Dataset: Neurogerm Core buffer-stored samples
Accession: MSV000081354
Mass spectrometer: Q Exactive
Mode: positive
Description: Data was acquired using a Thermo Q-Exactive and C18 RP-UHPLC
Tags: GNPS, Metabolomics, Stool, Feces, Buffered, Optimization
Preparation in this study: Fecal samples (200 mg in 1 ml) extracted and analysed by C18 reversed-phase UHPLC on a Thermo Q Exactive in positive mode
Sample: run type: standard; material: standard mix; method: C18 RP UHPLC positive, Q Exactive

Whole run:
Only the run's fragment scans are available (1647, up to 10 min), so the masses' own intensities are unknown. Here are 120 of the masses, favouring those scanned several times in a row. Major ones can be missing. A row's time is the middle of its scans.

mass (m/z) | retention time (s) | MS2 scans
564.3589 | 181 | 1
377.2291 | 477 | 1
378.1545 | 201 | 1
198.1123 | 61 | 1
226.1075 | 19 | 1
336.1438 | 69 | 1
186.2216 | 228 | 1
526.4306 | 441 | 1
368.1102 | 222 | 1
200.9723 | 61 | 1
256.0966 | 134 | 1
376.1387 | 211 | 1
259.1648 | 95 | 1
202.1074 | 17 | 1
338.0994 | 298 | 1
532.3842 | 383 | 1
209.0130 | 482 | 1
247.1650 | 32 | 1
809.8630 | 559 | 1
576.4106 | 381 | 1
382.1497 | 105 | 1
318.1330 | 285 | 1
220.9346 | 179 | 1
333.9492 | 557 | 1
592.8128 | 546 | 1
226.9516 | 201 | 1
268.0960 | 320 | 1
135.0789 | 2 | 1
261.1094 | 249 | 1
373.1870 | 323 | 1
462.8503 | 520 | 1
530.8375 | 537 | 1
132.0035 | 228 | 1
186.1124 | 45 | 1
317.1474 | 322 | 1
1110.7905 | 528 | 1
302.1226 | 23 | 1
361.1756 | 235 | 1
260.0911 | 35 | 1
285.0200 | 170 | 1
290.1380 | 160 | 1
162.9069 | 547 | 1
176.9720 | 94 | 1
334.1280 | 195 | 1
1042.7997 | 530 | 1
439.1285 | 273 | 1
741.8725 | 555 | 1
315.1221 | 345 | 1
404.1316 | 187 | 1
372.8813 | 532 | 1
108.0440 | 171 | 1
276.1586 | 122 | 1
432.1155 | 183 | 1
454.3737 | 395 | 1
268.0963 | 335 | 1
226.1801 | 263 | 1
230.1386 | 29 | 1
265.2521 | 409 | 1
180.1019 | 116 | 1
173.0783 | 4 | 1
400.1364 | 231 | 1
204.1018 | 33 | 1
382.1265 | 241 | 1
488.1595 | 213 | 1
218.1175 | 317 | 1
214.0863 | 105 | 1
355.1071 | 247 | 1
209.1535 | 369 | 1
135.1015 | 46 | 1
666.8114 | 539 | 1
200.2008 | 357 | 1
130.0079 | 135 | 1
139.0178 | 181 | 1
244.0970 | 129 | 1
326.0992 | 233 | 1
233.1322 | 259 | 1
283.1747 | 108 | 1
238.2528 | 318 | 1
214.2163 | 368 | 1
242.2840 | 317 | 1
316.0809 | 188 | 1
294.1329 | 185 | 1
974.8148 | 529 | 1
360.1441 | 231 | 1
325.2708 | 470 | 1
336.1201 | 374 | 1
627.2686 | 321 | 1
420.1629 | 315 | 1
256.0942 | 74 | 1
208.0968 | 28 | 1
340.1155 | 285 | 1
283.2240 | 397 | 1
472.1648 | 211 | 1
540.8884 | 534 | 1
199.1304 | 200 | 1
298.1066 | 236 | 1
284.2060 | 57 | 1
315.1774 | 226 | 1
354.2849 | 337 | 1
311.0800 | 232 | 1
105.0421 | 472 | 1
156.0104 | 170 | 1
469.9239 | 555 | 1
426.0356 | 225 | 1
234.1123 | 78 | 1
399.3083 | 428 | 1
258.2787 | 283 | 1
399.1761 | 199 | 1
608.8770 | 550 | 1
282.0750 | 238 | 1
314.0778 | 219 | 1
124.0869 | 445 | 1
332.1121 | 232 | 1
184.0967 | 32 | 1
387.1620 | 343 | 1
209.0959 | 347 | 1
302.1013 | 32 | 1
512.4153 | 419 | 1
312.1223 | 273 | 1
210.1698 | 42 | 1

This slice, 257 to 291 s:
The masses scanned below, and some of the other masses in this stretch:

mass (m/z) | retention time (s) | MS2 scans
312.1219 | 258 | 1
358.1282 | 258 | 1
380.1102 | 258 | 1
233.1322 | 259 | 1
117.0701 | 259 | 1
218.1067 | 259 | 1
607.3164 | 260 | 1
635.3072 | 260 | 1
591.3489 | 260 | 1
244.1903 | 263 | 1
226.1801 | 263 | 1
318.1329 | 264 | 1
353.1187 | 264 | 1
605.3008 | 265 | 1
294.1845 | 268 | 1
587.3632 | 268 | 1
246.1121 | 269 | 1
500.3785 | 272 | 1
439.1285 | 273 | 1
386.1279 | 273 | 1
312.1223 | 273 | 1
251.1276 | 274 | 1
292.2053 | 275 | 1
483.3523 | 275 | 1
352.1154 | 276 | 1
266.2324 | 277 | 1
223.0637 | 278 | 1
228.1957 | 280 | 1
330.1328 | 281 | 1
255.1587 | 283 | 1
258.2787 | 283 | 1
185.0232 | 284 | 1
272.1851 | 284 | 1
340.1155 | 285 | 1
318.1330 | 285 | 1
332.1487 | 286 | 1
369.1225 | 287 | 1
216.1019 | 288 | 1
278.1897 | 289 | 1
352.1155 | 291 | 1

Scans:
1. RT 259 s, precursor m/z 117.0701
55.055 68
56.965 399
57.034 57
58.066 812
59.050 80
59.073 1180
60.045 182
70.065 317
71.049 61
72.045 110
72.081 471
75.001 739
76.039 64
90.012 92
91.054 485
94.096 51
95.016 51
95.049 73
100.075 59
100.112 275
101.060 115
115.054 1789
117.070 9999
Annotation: No formula scored well. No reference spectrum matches.

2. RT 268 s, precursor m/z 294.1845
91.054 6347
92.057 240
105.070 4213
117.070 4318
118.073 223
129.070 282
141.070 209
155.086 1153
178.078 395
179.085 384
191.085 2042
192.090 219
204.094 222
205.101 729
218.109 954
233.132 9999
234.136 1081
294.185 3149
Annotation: Composition C20H24NO+; not identified further. Confidence 1.00. Class: Dibenzocycloheptenes.
Annotated peaks:
  294.185 precursor
  233.132 C18H17+
  205.101 C16H13+
  191.085 C15H11+
  155.086 C12H11+
  117.070 C9H9+
  105.070 C8H9+
  91.054 C7H7+

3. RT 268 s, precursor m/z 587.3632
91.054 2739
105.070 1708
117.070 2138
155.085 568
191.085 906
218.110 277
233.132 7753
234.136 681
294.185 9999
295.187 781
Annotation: Composition C40H47N2O2+; not identified further. Confidence 0.99. Class: Dibenzocycloheptenes.
Annotated peaks:
  294.185 C20H24NO+
  233.132 C18H17+
  191.085 C15H11+
  155.085 C12H11+
  117.070 C9H9+
  105.070 C8H9+
  91.054 C7H7+

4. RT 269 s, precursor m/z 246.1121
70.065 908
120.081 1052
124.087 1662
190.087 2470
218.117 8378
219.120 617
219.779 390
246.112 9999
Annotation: Tentative composition C14H16NO3+. Confidence 0.73.
Annotated peaks:
  246.112 precursor
  218.117 C13H16NO2+
  190.087 C11H12NO2+
  120.081 C8H10N+
  70.065 C4H8N+

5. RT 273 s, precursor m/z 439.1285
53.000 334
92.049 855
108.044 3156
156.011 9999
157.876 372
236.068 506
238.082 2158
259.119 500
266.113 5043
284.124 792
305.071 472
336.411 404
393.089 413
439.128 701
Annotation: Likely formula C18H22N4O7S ([M+H]+, ion C18H23N4O7S+). Confidence 0.94. Class: Benzene and substituted derivatives.
Annotated peaks:
  439.128 precursor
  305.071 C13H13N4O3S+
  284.124 C12H18N3O5+
  266.113 C12H16N3O4+
  238.082 C10H12N3O4+
  236.068 C10H10N3O4+
  156.011 C6H6NO2S+
  108.044 C6H6NO+
  92.049 C6H6N+

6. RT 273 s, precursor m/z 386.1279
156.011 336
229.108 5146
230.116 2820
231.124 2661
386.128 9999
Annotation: Likely formula C18H19N5O3S ([M+H]+, ion C18H20N5O3S+). Confidence 0.99. Class: Benzene and substituted derivatives.
Possible structures for C18H19N5O3S [M+H]+ (probability):
  Nc1ccc(S(=O)(=O)Nc2nc3ccccc3nc2N2CCOCC2)cc1, p=11%
  not listed, p=89%
Annotated peaks:
  386.128 precursor
  231.124 C12H15N4O+
  230.116 C12H14N4O+•
  229.108 C12H13N4O+
  156.011 C6H6NO2S+

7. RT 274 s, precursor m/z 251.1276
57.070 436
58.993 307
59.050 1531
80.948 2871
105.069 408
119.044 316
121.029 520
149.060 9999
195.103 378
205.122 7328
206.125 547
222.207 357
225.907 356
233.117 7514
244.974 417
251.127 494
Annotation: Likely formula C14H18O4 ([M+H]+, ion C14H19O4+). Confidence 0.97. Class: Organooxygen compounds.
Possible structures for C14H18O4 [M+H]+ (probability):
  5-(4-ethoxyphenyl)-3-methyl-5-oxopentanoic acid, CCOc1ccc(C(=O)CC(C)CC(=O)O)cc1, p=22%
  6-(4-ethoxyphenyl)-6-oxohexanoic acid, CCOc1ccc(C(=O)CCCCC(=O)O)cc1, p=17%
  not listed, p=61%
Annotated peaks:
  251.127 precursor
  233.117 C14H17O3+
  205.122 C13H17O2+
  149.060 C9H9O2+
  121.029 C7H5O2+
  105.069 C8H9+
  59.050 C3H7O+
  57.070 C4H9+

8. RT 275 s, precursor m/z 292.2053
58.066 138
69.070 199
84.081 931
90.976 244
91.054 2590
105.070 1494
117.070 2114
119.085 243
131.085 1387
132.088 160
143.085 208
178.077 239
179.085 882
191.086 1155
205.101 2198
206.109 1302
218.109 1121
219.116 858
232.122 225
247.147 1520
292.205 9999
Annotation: Likely formula C21H25N ([M+H]+, ion C21H26N+). Confidence 1.00.
Annotated peaks:
  292.205 precursor
  247.147 C19H19+
  219.116 C17H15+
  218.109 C17H14+•
  206.109 C16H14+•
  205.101 C16H13+
  191.086 C15H11+
  179.085 C14H11+
  143.085 C11H11+
  131.085 C10H11+
  119.085 C9H11+
  117.070 C9H9+
  105.070 C8H9+
  91.054 C7H7+
  84.081 C5H10N+
  69.070 C5H9+
  58.066 C3H8N+

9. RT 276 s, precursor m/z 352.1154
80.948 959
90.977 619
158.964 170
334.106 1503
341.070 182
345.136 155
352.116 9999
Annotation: Composition C18H19NNaO5+; not identified further. This ion alone may not settle the call.

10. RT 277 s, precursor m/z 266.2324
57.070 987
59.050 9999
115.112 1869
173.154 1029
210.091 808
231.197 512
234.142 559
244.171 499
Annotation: Tentatively Tri(propylene glycol) butyl ether, CCCCOCC(C)OCC(C)OCC(C)O or a related isomer (C13H28O4, [M+NH4]+). Confidence 0.55. Class: Organooxygen compounds.
Possible structures for C13H28O4 [M+NH4]+ (probability):
  Tri(propylene glycol) butyl ether, CCCCOCC(C)OCC(C)OCC(C)O, p=37%
  3-[3-(3-butoxypropoxy)propoxy]propan-1-ol, CCCCOCCCOCCCOCCCO, p=14%
  not listed, p=49%
Annotated peaks:
  231.197 C13H27O3+
  173.154 C10H21O2+
  115.112 C7H15O+
  59.050 C3H7O+
  57.070 C4H9+

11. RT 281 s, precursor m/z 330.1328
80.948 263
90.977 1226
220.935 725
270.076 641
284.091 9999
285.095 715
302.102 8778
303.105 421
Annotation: Likely formula C18H19NO5 ([M+H]+, ion C18H20NO5+). Confidence 0.97.
Annotated peaks:
  302.102 C16H16NO5+
  284.091 C16H14NO4+
  270.076 C15H12NO4+

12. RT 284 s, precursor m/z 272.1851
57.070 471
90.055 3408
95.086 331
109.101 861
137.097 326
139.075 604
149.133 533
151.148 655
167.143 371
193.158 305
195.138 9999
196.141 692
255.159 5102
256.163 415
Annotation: Composition C14H26NO4+; not identified further. Confidence 1.00.
Annotated peaks:
  255.159 C14H23O4+
  195.138 C12H19O2+
  151.148 C11H19+
  149.133 C11H17+
  139.075 C8H11O2+
  109.101 C8H13+
  57.070 C4H9+

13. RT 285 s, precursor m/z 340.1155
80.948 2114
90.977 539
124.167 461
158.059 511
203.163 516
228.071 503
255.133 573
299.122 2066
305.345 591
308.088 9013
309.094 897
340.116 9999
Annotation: Likely formula C17H19NO5 ([M+Na]+, ion C17H19NNaO5+). This ion alone may not settle the call. Confidence 0.92.
Annotated peaks:
  340.116 precursor
  308.088 C16H15NNaO4+

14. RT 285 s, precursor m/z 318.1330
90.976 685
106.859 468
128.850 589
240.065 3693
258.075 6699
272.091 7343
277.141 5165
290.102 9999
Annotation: Comes out with scan 13, and together they fit one molecule, C17H19NO5, as [M+Na]+ there and [M+H]+ here. That would make the ion C17H20NO5+.
Annotated peaks:
  290.102 C15H16NO5+
  272.091 C15H14NO4+
  258.075 C14H12NO4+
  240.065 C14H10NO3+

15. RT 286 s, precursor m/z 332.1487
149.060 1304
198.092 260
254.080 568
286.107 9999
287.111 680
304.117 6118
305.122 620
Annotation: Likely formula C18H21NO5 ([M+H]+, ion C18H22NO5+). Confidence 0.91.
Annotated peaks:
  304.117 C16H18NO5+
  286.107 C16H16NO4+
  254.080 C15H12NO3+
  149.060 C9H9O2+

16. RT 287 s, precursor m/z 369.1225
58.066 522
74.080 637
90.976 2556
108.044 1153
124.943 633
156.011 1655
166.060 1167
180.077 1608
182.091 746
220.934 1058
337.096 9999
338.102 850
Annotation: Likely formula C15H20N4O5S ([M+H]+, ion C15H21N4O5S+). Confidence 0.96. Class: Benzene and substituted derivatives.
Annotated peaks:
  337.096 C14H17N4O4S+
  182.091 C8H12N3O2+
  180.077 C8H10N3O2+
  166.060 C7H8N3O2+
  156.011 C6H6NO2S+
  108.044 C6H6NO+
  58.066 C3H8N+

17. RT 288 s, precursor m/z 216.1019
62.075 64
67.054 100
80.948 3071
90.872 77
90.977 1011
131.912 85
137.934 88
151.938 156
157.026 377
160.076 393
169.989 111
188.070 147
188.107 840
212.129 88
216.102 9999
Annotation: Tentative composition C13H14NO2+. This spectrum alone may not be enough to confirm it.

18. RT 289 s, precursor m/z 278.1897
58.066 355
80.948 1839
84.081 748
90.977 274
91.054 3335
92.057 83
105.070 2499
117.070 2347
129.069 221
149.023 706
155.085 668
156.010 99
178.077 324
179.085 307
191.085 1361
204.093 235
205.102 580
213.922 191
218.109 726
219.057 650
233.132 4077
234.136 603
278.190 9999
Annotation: Composition C20H24N+; not identified further. Confidence 1.00. Class: Dibenzocycloheptenes.
Annotated peaks:
  278.190 precursor
  233.132 C18H17+
  218.109 C17H14+•
  205.102 C16H13+
  191.085 C15H11+
  179.085 C14H11+
  155.085 C12H11+
  129.069 C10H9+
  117.070 C9H9+
  105.070 C8H9+
  91.054 C7H7+
  84.081 C5H10N+
  58.066 C3H8N+

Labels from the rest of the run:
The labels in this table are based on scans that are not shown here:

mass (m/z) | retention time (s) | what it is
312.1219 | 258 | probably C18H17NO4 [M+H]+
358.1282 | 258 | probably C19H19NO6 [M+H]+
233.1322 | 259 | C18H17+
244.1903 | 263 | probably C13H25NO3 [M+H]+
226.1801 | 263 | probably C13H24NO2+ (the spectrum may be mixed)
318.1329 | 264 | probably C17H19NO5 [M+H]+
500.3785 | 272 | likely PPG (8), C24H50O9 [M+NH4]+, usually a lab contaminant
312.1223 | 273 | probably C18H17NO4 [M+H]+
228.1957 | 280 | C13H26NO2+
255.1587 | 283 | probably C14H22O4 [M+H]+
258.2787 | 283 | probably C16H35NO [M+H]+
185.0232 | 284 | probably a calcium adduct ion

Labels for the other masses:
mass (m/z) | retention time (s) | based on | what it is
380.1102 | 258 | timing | probably [M+Na]+ of the molecule that gives 358.1282 (C19H19NO6)
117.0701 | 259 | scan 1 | no label
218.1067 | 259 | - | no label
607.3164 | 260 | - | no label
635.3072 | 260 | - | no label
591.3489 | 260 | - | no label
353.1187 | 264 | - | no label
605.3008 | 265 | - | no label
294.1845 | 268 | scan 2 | C20H24NO+
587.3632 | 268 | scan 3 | C40H47N2O2+
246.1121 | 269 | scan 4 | tentatively C14H16NO3+
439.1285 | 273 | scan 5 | probably C18H22N4O7S [M+H]+
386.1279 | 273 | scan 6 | probably C18H19N5O3S [M+H]+
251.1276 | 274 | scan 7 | probably C14H18O4 [M+H]+
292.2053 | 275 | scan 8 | probably C21H25N [M+H]+
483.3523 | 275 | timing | probably [M+H]+ of the molecule that gives 500.3785 (likely PPG (8)), usually a lab contaminant
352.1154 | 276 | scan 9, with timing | probably [M+Na]+ of the molecule that gives 330.1328 (C18H19NO5)
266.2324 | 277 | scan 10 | tentatively Tri(propylene glycol) butyl ether or an isomer, C13H28O4 [M+NH4]+, usually a lab contaminant
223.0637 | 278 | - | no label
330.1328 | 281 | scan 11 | probably C18H19NO5 [M+H]+
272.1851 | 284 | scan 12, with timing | probably [M+NH4]+ of the molecule that gives 255.1587 (C14H22O4)
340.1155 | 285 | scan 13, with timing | probably [M+Na]+ of the molecule that gives 318.1330 (C17H19NO5)
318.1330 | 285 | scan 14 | probably C17H19NO5 [M+H]+
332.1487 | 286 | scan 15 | probably C18H21NO5 [M+H]+
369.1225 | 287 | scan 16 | probably C15H20N4O5S [M+H]+
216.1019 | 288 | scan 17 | tentatively C13H14NO2+
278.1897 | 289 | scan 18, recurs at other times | C20H24N+ (perhaps background, or a peak's tail)
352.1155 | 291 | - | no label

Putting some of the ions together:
- At 258 s, 2 masses probably come from one molecule, C19H19NO6: 358.1282 [M+H]+ and 380.1102 [M+Na]+.
- At 272 s, 2 masses probably come from one molecule, likely PPG (8) (C24H50O9), usually a lab contaminant: 500.3785 [M+NH4]+ and 483.3523 [M+H]+.
- At 281 s, 2 masses probably come from one molecule, C18H19NO5: 330.1328 [M+H]+ and 352.1154 [M+Na]+.
- At 283 s, 2 masses probably come from one molecule, C14H22O4: 255.1587 [M+H]+ and 272.1851 [M+NH4]+.
- At 285 s, 2 masses probably come from one molecule, C17H19NO5: 318.1330 [M+H]+ and 340.1155 [M+Na]+.